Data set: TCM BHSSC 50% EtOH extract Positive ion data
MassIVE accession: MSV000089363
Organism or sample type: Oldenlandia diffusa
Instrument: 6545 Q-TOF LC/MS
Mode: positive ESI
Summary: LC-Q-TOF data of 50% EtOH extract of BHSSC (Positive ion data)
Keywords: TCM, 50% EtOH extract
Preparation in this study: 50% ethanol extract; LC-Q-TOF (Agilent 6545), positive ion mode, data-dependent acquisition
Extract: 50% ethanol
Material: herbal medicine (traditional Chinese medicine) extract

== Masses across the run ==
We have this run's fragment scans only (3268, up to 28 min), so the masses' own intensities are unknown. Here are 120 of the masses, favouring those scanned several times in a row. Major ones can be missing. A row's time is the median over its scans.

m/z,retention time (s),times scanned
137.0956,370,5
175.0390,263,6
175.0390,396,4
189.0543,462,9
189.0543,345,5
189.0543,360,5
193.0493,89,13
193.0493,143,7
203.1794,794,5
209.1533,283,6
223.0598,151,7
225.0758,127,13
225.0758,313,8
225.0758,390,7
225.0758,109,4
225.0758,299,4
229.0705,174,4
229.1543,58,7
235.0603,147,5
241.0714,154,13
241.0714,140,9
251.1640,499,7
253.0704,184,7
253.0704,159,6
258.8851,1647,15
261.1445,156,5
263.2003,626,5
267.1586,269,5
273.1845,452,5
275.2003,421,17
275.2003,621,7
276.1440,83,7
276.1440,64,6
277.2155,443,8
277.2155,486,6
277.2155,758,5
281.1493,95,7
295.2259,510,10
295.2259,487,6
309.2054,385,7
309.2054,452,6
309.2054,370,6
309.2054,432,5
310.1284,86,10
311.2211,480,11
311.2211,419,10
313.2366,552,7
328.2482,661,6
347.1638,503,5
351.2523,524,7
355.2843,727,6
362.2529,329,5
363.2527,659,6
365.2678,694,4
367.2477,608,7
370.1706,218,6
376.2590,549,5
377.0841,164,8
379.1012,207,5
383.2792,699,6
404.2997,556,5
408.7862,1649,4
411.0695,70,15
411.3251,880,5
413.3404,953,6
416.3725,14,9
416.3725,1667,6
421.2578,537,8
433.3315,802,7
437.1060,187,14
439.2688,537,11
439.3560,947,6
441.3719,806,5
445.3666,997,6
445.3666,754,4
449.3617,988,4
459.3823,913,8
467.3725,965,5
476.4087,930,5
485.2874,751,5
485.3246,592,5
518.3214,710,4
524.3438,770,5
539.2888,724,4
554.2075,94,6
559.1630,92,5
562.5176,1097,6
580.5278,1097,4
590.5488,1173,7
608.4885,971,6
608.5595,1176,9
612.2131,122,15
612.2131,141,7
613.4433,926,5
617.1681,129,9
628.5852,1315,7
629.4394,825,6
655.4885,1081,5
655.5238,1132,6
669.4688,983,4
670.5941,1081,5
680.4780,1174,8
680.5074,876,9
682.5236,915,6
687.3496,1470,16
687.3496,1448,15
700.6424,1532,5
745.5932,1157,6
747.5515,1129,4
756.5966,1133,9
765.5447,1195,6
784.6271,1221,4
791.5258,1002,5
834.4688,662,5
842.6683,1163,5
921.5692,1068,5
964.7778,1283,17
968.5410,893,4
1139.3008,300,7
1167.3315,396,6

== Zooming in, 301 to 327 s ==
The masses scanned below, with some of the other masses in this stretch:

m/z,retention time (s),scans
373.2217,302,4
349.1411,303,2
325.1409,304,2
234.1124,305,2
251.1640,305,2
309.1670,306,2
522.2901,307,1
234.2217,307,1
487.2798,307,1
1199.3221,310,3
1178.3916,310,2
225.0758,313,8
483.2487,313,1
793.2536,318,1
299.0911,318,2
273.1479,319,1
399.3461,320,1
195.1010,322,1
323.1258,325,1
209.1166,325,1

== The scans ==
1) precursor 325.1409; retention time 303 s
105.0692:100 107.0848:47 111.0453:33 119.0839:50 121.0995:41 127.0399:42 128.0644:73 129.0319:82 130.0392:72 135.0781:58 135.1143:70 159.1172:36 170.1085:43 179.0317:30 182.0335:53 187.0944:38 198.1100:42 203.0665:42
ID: Low-mass fragments fit 130.0392 C7H4N3+, 107.0848 C8H11+, 105.0692 C8H9+.

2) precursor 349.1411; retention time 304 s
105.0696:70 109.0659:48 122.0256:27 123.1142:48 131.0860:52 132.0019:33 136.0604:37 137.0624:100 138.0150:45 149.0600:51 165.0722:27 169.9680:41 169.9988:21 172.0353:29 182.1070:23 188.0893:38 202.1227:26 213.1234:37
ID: Low-mass fragments fit 105.0696 C8H9+.

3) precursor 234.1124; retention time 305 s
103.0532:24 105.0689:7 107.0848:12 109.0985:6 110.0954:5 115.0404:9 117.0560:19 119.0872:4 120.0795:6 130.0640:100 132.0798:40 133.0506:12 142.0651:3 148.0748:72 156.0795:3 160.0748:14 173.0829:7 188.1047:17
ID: Ion C13H16NO3+, likely [M+H]+ of C13H15NO3; structure open.
Peaks:
  103.0532: C8H7+ loss of C5H9NO3
  105.0689: C8H9+ loss of C5H7NO3
  107.0848: C8H11+ loss of C5H5NO3
  110.0954: C7H12N+ loss of C6H4O3
  117.0560: C8H7N+•
  120.0795: C8H10N+ loss of C5H6O3
  130.0640: C9H8N+ loss of C4H8O3
  132.0798: C9H10N+ loss of C4H6O3
  148.0748: C9H10NO+ loss of C4H6O2
  160.0748: C10H10NO+ loss of C3H6O2

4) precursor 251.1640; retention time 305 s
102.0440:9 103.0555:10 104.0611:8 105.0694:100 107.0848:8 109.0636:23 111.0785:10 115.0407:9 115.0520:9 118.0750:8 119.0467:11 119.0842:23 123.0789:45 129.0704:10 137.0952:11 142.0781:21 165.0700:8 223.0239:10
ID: Ion formula C15H23O3+; adduct and structure open.
Peaks:
  105.0694: C8H9+ loss of C7H14O3
  107.0848: C8H11+ loss of C7H12O3
  109.0636: C7H9O+ loss of C8H14O2
  119.0842: C9H11+ loss of C6H12O3
  123.0789: C8H11O+ loss of C7H12O2
  137.0952: C9H13O+ loss of C6H10O2
Ranked candidates for C15H22O3 [M+H]+:
  CC(C)=C1CC2OC2(C)CCC2OC2(C)CC1=O 10%
  other 90%

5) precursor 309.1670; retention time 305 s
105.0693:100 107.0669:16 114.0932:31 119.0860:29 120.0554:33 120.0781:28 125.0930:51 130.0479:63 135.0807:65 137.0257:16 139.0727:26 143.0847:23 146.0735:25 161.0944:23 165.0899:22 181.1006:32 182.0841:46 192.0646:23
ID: Low-mass fragments fit 143.0847 C11H11+, 120.0554 C6H6N3+, 105.0693 C8H9+.

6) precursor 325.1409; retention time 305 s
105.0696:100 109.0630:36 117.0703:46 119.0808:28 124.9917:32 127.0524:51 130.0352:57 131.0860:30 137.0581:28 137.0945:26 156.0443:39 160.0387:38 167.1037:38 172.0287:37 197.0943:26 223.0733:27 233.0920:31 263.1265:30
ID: Low-mass fragments fit 119.0808 C4H11N2O2+, 105.0696 C8H9+.

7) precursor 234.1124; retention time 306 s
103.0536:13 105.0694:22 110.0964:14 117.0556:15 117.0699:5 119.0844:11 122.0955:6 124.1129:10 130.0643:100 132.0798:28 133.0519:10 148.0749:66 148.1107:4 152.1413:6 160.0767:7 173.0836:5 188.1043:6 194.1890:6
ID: Ion C13H16NO3+, likely [M+H]+ of C13H15NO3; structure open.
Peaks:
  103.0536: C8H7+ loss of C5H9NO3
  105.0694: C8H9+ loss of C5H7NO3
  110.0964: C7H12N+ loss of C6H4O3
  117.0699: C9H9+ loss of C4H7NO3
  119.0844: C9H11+ loss of C4H5NO3
  122.0955: C8H12N+ loss of C5H4O3
  130.0643: C9H8N+ loss of C4H8O3
  132.0798: C9H10N+ loss of C4H6O3
  148.0749: C9H10NO+ loss of C4H6O2
  148.1107: C10H14N+ loss of C3H2O3

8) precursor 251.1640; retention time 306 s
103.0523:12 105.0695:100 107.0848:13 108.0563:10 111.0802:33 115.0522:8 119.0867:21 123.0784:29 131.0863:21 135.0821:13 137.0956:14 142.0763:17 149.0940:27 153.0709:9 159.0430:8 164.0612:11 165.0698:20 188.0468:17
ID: Ion formula C15H23O3+; adduct and structure open.

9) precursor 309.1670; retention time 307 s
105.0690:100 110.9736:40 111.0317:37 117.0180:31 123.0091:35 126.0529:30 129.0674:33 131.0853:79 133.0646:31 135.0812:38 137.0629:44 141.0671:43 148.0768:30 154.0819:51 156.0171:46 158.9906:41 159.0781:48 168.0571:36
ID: Low-mass fragments fit 131.0853 C10H11+, 117.0180 C4H5O4+, 105.0690 C8H9+.

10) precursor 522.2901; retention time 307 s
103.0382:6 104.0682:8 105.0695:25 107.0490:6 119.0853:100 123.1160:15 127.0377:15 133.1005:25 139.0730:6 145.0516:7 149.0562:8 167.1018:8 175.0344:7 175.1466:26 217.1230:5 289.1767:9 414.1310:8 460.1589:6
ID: Low-mass fragments fit 123.1160 C9H15+, 119.0853 C9H11+, 107.0490 C7H7O+, 105.0695 C8H9+, 103.0382 C4H7O3+.

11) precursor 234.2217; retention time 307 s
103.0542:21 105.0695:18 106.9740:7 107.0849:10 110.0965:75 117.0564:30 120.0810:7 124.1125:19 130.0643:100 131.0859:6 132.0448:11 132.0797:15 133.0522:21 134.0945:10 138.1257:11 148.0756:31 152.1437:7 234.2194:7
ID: Low-mass fragments fit 107.0849 C8H11+, 105.0695 C8H9+.

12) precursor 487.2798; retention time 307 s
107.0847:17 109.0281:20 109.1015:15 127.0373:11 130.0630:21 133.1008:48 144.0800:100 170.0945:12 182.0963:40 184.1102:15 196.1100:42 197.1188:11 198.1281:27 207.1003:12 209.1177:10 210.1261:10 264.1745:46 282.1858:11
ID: Low-mass fragments fit 144.0800 C10H10N+, 109.0281 C6H5O2+, 107.0847 C8H11+.

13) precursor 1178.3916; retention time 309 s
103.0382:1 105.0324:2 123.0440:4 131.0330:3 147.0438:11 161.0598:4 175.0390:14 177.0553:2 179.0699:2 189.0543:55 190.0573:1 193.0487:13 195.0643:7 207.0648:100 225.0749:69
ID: Ion C54H68NO28+, likely [2M+NH4]+ of C27H32O14; structure open. Another ion of the same compound would help confirm this.
Peaks:
  123.0440: C7H7O2+
  147.0438: C9H7O2+
  161.0598: C10H9O2+
  175.0390: C10H7O3+
  189.0543: C11H9O3+
  193.0487: C10H9O4+
  195.0643: C10H11O4+
  207.0648: C11H11O4+
  225.0749: C11H13O5+

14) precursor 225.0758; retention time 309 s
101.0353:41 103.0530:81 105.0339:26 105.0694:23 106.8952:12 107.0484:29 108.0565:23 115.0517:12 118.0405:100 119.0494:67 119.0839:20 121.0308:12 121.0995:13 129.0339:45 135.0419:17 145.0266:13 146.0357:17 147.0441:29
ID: Ion formula C11H13O5+; adduct and structure open. Another ion of the same compound would help confirm this.
Peaks:
  103.0530: C8H7+ loss of C3H6O5
  105.0339: C7H5O+ loss of C4H8O4
  105.0694: C8H9+ loss of C3H4O5
  107.0484: C7H7O+ loss of C4H6O4
  108.0565: C7H8O+•
  118.0405: C8H6O+•
  119.0494: C8H7O+ loss of C3H6O4
  146.0357: C9H6O2+•
  147.0441: C9H7O2+ loss of C2H6O3

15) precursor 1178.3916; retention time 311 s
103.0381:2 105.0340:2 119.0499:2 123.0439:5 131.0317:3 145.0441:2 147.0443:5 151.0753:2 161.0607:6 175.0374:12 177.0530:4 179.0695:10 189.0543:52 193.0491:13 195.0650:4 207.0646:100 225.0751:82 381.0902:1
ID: Ion formula C54H68NO28+; adduct and structure open. Another ion of the same compound would help confirm this.
Peaks:
  123.0439: C7H7O2+
  175.0374: C10H7O3+
  177.0530: C10H9O3+
  179.0695: C10H11O3+
  189.0543: C11H9O3+
  193.0491: C10H9O4+
  207.0646: C11H11O4+
  225.0751: C11H13O5+

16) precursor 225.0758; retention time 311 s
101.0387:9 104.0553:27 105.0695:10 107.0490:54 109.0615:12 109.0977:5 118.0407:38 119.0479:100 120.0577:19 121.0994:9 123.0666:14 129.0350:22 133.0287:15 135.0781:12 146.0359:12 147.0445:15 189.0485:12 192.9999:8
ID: Ion C11H13O5+, likely [M+H]+ of C11H12O5; structure open. This scan alone may not settle the call.
Peaks:
  101.0387: C8H5+ loss of C3H8O5
  105.0695: C8H9+ loss of C3H4O5
  107.0490: C7H7O+ loss of C4H6O4
  118.0407: C8H6O+•
  119.0479: C8H7O+ loss of C3H6O4
  133.0287: C8H5O2+ loss of C3H8O3
  146.0359: C9H6O2+•

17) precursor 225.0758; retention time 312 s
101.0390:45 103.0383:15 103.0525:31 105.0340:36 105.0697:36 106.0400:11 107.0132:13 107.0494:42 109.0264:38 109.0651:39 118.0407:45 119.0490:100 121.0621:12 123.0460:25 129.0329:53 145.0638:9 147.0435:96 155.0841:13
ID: Ion C11H13O5+, likely [M+H]+ of C11H12O5; structure open.
Peaks:
  101.0390: C8H5+ loss of C3H8O5
  103.0383: C4H7O3+ loss of C7H6O2
  105.0697: C8H9+ loss of C3H4O5
  107.0494: C7H7O+ loss of C4H6O4
  109.0651: C7H9O+ loss of C4H4O4
  118.0407: C8H6O+•
  119.0490: C8H7O+ loss of C3H6O4
  129.0329: C9H5O+
  145.0638: C10H9O+ loss of CH4O4
  147.0435: C9H7O2+ loss of C2H6O3

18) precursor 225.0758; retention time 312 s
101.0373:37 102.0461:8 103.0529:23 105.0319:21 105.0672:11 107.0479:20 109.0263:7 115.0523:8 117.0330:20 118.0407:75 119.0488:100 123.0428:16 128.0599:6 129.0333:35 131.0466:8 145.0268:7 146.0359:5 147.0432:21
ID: Ion C11H13O5+, likely [M+H]+ of C11H12O5; structure open.
Peaks:
  101.0373: C8H5+ loss of C3H8O5
  103.0529: C8H7+ loss of C3H6O5
  107.0479: C7H7O+ loss of C4H6O4
  117.0330: C8H5O+ loss of C3H8O4
  118.0407: C8H6O+•
  119.0488: C8H7O+ loss of C3H6O4
  123.0428: C7H7O2+ loss of C4H6O3
  129.0333: C9H5O+
  145.0268: C9H5O2+
  147.0432: C9H7O2+ loss of C2H6O3

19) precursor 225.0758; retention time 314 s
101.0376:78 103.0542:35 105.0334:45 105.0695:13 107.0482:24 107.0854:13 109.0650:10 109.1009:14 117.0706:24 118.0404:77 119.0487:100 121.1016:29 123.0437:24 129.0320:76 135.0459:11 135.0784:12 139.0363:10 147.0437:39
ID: Ion C11H13O5+, likely [M+H]+ of C11H12O5; structure open.
Peaks:
  101.0376: C8H5+ loss of C3H8O5
  103.0542: C8H7+ loss of C3H6O5
  105.0334: C7H5O+ loss of C4H8O4
  105.0695: C8H9+ loss of C3H4O5
  107.0482: C7H7O+ loss of C4H6O4
  107.0854: C8H11+ loss of C3H2O5
  109.0650: C7H9O+ loss of C4H4O4
  109.1009: C8H13+ loss of C3O5
  118.0404: C8H6O+•
  119.0487: C8H7O+ loss of C3H6O4
  123.0437: C7H7O2+ loss of C4H6O3
  129.0320: C9H5O+
  147.0437: C9H7O2+ loss of C2H6O3

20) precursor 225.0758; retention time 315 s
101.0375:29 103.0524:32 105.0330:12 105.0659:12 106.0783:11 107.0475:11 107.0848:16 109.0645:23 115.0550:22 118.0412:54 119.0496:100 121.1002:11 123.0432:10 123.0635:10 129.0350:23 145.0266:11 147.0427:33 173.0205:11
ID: Ion formula C11H13O5+; adduct and structure open. Another ion of the same compound would help confirm this.

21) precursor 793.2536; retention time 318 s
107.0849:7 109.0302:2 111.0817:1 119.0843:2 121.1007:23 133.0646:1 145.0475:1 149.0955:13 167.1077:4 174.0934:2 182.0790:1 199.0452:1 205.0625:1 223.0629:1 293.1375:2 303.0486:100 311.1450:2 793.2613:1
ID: Ion formula C37H45O19+; adduct and structure open. Class: Flavonoids.
Peaks:
  107.0849: C8H11+
  149.0955: C10H13O+
  303.0486: C15H11O7+

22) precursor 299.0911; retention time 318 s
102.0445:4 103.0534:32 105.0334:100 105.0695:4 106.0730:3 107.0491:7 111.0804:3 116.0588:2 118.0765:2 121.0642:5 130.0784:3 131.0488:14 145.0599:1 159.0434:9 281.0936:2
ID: Ion formula C17H15O5+; adduct and structure open.
Peaks:
  103.0534: C8H7+ loss of C9H8O5
  105.0334: C7H5O+ loss of C10H10O4
  107.0491: C7H7O+ loss of C10H8O4
  121.0642: C8H9O+ loss of C9H6O4
  131.0488: C9H7O+ loss of C8H8O4
  159.0434: C10H7O2+ loss of C7H8O3
Ranked candidates for C17H14O5 [M+H]+:
  O=C(OCC1=CC2C3C=CC2C(OC3=O)O1)c1ccccc1 15%
  other 85%

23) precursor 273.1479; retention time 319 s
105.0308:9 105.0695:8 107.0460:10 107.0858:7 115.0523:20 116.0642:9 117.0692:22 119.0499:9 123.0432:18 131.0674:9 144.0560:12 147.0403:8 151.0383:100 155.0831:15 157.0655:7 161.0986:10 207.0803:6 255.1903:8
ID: Ion formula C17H21O3+; adduct and structure open.
Peaks:
  105.0695: C8H9+ loss of C9H12O3
  107.0858: C8H11+ loss of C9H10O3
  117.0692: C9H9+ loss of C8H12O3
  123.0432: C7H7O2+ loss of C10H14O
  144.0560: C10H8O+•
  151.0383: C8H7O3+ loss of C9H14
  207.0803: C15H11O+
Ranked candidates for C17H20O3 [M+H]+:
  CC1=CCC(C2(C)Cc3c(O)cc(C=O)cc3O2)CC1 18%
  CC1=CCC(C2(C)Cc3c(O)ccc(C=O)c3O2)CC1 10%
  other 72%

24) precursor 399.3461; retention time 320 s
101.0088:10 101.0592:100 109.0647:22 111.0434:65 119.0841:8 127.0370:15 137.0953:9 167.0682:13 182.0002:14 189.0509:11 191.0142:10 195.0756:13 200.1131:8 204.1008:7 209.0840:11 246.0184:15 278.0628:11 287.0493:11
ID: Ion C24H47O4+, likely [M+H]+ of C24H46O4; structure open. Class: Fatty Acyls.
Peaks:
  101.0592: C5H9O2+
  109.0647: C7H9O+
  111.0434: C6H7O2+
  119.0841: C9H11+
  137.0953: C9H13O+
Ranked candidates for C24H46O4 [M+H]+:
  bis(7-methyloctyl) hexanedioate, CC(C)CCCCCCOC(=O)CCCCC(=O)OCCCCCCC(C)C 9%
  dinonyl hexanedioate, CCCCCCCCCOC(=O)CCCCC(=O)OCCCCCCCCC 4%
  6-octadecoxy-6-oxohexanoic acid, CCCCCCCCCCCCCCCCCCOC(=O)CCCCC(=O)O 4%
  other 83%

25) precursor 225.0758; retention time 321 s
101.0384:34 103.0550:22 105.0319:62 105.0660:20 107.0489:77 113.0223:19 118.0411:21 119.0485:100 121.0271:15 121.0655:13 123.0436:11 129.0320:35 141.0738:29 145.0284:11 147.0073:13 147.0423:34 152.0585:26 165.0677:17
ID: Best ion formula, uncertain: C11H13O5+.
Peaks:
  101.0384: C8H5+ loss of C3H8O5
  107.0489: C7H7O+ loss of C4H6O4
  113.0223: C5H5O3+ loss of C6H8O2
  118.0411: C8H6O+•
  119.0485: C8H7O+ loss of C3H6O4
  121.0271: C7H5O2+ loss of C4H8O3
  123.0436: C7H7O2+ loss of C4H6O3
  129.0320: C9H5O+
  145.0284: C9H5O2+

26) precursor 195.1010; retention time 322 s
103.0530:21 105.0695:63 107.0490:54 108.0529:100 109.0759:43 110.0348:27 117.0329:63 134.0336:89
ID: Ion C11H15O3+, likely [M+H]+ of C11H14O3; structure open. Much of the strong signal is not assigned to this ion.

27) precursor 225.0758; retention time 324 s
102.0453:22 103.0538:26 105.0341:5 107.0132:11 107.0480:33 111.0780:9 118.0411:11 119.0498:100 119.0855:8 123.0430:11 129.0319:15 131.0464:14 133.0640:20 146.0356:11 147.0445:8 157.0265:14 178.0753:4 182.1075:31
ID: Best ion formula, uncertain: C11H13O5+. This scan alone may not settle the call.

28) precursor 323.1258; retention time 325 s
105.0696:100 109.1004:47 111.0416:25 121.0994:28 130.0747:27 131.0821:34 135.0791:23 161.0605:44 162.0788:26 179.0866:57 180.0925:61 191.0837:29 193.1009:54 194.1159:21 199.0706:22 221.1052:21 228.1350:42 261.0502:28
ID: Mass differences fit C5H8O4 to 191.0837. Low-mass fragments fit 109.1004 C8H13+, 105.0696 C8H9+.

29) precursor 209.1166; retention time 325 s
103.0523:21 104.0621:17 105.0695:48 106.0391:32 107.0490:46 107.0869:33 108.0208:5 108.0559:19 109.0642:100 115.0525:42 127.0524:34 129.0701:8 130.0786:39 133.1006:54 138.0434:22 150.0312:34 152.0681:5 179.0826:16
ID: Ion formula C12H17O3+; adduct and structure open.
Peaks:
  104.0621: C8H8+•
  105.0695: C8H9+ loss of C4H8O3
  107.0490: C7H7O+ loss of C5H10O2
  108.0559: C7H8O+•
  109.0642: C7H9O+ loss of C5H8O2
  129.0701: C10H9+

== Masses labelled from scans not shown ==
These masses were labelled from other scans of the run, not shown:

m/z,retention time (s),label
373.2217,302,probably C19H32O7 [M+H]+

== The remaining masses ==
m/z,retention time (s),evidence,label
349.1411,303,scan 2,unassigned
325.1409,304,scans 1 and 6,unassigned
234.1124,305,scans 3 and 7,probably C13H15NO3 [M+H]+
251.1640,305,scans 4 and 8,C15H23O3+
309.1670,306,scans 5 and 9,unassigned
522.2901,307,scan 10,unassigned
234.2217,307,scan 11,unassigned
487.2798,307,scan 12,unassigned
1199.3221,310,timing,probably [2M+K]+ of the molecule that gives 1178.3916 (C27H32O14)
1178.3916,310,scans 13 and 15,probably C27H32O14 [2M+NH4]+
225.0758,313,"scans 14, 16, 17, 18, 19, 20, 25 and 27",probably C11H12O5 [M+H]+
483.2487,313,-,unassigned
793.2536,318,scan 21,C37H45O19+
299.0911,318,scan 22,C17H15O5+
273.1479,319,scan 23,C17H21O3+
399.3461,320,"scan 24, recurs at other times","probably C24H46O4 [M+H]+ (perhaps background, or a peak's tail)"
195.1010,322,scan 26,probably C11H14O3 [M+H]+ (the spectrum may be mixed)
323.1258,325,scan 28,unassigned
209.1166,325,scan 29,C12H17O3+

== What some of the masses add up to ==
- At 310 s, 2 masses probably come from one molecule, C27H32O14: 1178.3916 [2M+NH4]+ and 1199.3221 [2M+K]+.